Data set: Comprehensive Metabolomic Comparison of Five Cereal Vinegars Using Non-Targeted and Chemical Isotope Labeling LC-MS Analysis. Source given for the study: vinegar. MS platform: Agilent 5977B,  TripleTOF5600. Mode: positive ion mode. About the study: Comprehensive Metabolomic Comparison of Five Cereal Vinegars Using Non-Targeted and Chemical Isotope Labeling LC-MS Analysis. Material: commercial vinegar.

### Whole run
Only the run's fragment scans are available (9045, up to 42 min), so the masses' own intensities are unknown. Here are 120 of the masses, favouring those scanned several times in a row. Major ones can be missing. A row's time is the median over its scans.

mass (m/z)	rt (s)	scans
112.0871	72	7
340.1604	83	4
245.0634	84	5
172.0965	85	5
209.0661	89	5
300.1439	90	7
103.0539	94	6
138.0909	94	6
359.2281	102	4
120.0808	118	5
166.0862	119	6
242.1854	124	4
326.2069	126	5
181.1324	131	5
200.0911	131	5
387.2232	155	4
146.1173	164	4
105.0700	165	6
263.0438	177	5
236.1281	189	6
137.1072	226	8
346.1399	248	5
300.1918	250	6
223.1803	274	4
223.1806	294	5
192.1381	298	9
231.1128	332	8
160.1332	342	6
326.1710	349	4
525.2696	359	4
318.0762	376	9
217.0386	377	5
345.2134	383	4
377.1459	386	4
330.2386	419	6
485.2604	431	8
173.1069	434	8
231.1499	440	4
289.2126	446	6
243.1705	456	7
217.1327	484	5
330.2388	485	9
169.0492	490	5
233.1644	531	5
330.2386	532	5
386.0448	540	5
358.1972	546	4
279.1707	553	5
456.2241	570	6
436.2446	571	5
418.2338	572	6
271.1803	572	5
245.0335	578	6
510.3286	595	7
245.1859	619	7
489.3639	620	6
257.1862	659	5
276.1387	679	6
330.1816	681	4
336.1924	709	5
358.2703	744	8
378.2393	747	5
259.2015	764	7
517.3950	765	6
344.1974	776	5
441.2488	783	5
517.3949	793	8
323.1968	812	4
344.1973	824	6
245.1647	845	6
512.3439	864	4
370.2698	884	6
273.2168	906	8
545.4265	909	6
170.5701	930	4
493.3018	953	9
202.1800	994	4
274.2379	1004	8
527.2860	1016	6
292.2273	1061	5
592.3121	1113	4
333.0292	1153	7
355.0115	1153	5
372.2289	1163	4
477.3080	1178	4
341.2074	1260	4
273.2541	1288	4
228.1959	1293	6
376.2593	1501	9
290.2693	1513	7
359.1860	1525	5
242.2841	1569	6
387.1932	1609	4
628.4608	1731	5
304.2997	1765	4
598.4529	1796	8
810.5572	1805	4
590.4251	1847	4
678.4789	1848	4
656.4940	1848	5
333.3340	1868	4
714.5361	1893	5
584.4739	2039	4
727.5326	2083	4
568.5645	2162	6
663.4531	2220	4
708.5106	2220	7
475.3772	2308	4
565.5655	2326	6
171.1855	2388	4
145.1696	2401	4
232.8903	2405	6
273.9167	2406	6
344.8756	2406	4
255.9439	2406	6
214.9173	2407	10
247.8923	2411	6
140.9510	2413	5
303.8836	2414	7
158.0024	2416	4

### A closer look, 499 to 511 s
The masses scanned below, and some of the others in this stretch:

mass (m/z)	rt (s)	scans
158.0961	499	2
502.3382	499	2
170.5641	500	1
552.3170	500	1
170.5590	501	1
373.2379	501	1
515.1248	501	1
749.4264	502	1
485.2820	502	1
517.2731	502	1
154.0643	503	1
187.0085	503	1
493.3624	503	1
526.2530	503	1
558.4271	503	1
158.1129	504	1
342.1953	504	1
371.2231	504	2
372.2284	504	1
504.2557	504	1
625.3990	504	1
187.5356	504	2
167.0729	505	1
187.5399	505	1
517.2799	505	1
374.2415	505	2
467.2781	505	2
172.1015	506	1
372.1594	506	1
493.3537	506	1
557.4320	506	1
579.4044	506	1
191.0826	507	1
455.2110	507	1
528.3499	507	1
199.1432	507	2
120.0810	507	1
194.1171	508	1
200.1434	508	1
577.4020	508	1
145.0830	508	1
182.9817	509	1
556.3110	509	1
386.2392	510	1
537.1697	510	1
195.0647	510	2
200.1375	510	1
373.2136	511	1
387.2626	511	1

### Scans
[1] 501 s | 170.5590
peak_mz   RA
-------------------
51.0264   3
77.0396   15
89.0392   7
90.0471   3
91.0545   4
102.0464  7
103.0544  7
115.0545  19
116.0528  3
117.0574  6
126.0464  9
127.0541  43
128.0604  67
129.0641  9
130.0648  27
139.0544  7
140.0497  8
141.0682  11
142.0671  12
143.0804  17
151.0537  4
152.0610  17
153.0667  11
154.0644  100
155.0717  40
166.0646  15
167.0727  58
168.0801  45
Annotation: Not annotated.

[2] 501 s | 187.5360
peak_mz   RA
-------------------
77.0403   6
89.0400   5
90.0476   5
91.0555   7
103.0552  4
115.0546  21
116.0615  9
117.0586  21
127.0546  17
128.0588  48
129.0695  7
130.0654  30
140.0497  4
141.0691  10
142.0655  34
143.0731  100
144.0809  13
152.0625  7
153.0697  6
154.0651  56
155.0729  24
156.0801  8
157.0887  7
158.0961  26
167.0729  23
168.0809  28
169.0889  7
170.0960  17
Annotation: No annotation.

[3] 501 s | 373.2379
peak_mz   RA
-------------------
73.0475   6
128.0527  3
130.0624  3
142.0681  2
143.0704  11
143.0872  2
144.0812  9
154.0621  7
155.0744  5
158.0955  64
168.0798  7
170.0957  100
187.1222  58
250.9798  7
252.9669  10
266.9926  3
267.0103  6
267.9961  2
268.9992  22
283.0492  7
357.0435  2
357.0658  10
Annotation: Best ion formula, uncertain: C24H29N4+. Confidence 0.85.
Fragment ions:
  m/z 187.1222 C12H15N2+
  m/z 170.0957 C12H12N+
  m/z 144.0812 C10H10N+

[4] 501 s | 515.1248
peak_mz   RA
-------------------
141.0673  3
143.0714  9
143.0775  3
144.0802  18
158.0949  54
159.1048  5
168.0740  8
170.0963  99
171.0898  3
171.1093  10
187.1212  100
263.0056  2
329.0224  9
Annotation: Fragments with one fitting formula: 170.0963 C12H12N+, 143.0714 C7H11O3+.

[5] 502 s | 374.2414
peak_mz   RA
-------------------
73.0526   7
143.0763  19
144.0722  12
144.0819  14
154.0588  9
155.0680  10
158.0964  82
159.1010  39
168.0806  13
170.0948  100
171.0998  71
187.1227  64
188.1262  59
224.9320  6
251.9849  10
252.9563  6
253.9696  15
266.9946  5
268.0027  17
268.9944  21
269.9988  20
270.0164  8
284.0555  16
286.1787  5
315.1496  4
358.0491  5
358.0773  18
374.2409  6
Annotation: Best ion formula, uncertain: C24H29N4+. The selected precursor is its M+1 isotope peak.

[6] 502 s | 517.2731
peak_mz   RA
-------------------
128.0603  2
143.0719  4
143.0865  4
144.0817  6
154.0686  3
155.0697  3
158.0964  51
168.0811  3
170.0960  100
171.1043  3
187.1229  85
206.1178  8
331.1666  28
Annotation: Candidate ion formulas, none certain: C28H41N2O5S+ 0.16. Fragments with one fitting formula: 158.0964 C11H12N+, 144.0817 C10H10N+.

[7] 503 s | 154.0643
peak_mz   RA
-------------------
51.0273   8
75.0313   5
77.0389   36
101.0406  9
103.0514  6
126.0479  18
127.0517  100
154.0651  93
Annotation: Composition C11H8N+; not identified further. Possibly formed in the source.

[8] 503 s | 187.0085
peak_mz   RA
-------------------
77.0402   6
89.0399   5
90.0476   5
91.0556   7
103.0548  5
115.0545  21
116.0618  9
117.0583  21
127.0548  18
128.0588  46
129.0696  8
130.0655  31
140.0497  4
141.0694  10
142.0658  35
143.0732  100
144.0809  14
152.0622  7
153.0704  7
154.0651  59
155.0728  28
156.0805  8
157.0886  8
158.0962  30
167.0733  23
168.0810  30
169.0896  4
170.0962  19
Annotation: Fragments with one fitting formula: 91.0556 C7H7+.

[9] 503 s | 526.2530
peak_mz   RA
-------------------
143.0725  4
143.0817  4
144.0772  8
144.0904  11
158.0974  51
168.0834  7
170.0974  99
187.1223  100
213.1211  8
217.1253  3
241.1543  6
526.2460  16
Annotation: Fragments with one fitting formula: 170.0974 C12H12N+, 158.0974 C11H12N+.

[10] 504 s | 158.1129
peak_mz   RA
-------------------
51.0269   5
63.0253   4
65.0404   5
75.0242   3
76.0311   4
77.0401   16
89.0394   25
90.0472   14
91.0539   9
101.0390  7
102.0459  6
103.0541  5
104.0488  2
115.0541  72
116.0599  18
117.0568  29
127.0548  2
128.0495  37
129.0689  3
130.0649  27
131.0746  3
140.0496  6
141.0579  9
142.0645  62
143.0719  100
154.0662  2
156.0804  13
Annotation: Not annotated.

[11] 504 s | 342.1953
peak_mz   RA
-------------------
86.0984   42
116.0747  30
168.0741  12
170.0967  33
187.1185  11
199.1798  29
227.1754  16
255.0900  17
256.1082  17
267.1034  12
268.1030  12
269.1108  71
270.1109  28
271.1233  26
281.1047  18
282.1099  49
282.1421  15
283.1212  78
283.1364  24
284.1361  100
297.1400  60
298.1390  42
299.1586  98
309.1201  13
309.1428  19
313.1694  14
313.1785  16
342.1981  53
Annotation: Best ion formula, uncertain: C23H24N3+. Much of the strong signal is not assigned to this ion.

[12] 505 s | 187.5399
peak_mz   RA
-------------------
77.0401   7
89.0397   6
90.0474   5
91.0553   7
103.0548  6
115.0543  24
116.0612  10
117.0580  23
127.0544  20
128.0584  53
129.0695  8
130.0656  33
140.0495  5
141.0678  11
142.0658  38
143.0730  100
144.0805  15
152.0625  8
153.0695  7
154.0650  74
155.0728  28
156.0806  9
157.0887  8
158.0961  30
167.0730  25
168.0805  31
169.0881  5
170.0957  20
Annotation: Not annotated.

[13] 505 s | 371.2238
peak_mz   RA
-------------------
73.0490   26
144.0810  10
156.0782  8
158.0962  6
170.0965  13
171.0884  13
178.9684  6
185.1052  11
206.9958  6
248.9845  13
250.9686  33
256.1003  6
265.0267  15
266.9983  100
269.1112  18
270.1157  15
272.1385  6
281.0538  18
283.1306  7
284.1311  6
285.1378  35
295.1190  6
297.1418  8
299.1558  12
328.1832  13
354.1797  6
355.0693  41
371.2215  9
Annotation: Fragments with one fitting formula: 170.0965 C12H12N+, 158.0962 C11H12N+, 144.0810 C10H10N+.

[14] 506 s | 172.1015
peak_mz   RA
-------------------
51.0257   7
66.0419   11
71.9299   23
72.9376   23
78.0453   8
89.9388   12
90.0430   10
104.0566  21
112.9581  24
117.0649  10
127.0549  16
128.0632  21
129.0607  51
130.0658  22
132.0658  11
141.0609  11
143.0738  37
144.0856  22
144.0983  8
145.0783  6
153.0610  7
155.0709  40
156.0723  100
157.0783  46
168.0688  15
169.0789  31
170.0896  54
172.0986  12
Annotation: Mass differences fit CH5N to 141.0609. Fragments with one fitting formula: 127.0549 C10H7+.

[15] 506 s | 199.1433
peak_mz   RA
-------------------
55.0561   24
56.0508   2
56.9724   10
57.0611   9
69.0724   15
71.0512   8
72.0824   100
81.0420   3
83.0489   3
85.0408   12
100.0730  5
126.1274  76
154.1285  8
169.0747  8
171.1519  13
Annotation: Composition C10H19N2O2+; not identified further. This scan alone may not settle the call. Much of the strong signal is not assigned to this ion.

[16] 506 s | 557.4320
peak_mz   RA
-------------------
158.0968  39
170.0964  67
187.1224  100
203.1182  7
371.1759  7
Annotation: Candidate ion formulas, none certain: C34H57N2O4+ 0.16. Fragments with one fitting formula: 170.0964 C12H12N+, 158.0968 C11H12N+.

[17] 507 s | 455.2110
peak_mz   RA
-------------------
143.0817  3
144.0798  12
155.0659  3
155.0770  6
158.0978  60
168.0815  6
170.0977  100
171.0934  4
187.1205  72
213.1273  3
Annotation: Fragments with one fitting formula: 170.0977 C12H12N+, 158.0978 C11H12N+.

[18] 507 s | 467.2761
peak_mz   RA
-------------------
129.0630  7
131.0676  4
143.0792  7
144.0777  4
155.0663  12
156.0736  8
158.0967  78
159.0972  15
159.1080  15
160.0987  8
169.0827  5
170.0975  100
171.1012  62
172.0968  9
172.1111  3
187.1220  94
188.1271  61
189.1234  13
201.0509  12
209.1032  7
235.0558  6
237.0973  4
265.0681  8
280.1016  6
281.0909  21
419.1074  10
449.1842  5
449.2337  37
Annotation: Fragments with one fitting formula: 170.0975 C12H12N+, 158.0967 C11H12N+.

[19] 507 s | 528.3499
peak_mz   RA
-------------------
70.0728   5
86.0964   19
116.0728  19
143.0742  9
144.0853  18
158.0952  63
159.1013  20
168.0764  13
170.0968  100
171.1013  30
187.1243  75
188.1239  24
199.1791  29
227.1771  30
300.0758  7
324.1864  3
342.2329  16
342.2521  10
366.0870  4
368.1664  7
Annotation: Fragments with one fitting formula: 170.0968 C12H12N+, 86.0964 C5H12N+. Possible markers: 86.0964 (leucine or isoleucine immonium).

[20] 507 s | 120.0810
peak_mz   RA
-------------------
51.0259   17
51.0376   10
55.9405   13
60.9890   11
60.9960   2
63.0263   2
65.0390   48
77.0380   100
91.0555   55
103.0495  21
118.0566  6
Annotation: Composition C8H10N+; not identified further. Confidence 1.00. Class: Benzene and substituted derivatives. Possibly formed in the source.
Fragment ions:
  m/z 91.0555 C7H7+
  m/z 77.0380 C6H5+
  m/z 65.0390 C5H5+

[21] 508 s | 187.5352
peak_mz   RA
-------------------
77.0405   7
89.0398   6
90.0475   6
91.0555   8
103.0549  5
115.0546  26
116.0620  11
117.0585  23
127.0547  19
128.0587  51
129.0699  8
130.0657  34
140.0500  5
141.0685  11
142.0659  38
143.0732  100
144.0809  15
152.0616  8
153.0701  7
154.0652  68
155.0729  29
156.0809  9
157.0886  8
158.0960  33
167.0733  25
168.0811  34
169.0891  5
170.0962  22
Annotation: Unassigned.

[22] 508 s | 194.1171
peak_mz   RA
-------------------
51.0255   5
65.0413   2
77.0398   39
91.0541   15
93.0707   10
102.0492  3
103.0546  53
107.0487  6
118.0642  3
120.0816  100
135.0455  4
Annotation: Tentatively Ethyl L-phenylalanate, CCOC(=O)C(N)Cc1ccccc1 (C11H15NO2, [M+H]+). Confidence 0.60.
Ranked candidates for C11H15NO2 [M+H]+:
  0.60 Ethyl L-phenylalanate, CCOC(=O)C(N)Cc1ccccc1
  0.40 something else
Fragment ions:
  m/z 120.0816 C8H10N+
  m/z 107.0487 C7H7O+
  m/z 103.0546 C8H7+
  m/z 93.0707 C7H9+
  m/z 91.0541 C7H7+
  m/z 77.0398 C6H5+

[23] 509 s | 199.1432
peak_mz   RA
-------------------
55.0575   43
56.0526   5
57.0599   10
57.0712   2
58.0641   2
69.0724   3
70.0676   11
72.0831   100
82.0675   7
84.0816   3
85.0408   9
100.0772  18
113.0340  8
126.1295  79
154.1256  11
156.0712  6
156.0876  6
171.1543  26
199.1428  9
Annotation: Composition C10H19N2O2+; not identified further. This scan alone may not settle the call. Much of the strong signal is not assigned to this ion.

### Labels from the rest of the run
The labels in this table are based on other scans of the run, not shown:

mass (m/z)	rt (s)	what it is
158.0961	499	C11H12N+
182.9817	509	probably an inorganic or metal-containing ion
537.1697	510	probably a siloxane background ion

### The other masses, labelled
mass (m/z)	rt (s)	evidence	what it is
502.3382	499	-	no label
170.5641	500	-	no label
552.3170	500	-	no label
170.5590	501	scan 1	no label
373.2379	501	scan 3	tentatively C24H29N4+
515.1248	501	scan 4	no label
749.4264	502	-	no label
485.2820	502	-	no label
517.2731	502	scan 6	no label
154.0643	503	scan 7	probably C11H8N+
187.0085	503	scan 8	no label
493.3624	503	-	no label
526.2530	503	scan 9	no label
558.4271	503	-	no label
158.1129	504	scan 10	no label
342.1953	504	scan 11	tentatively C23H24N3+ (the spectrum may be mixed)
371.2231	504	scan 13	no label
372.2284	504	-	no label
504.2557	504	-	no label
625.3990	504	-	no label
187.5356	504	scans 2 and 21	no label
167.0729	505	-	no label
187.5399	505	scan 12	no label
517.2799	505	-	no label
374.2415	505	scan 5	perhaps an isotope peak of C24H29N4+
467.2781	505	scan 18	no label
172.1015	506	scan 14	no label
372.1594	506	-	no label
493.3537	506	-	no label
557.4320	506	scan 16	no label
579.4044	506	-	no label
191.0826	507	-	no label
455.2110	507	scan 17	no label
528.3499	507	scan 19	no label
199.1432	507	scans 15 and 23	probably C10H19N2O2+ (the spectrum may be mixed)
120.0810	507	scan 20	C8H10N+
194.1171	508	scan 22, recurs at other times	tentatively Ethyl L-phenylalanate, C11H15NO2 [M+H]+ (perhaps background, or a peak's tail)
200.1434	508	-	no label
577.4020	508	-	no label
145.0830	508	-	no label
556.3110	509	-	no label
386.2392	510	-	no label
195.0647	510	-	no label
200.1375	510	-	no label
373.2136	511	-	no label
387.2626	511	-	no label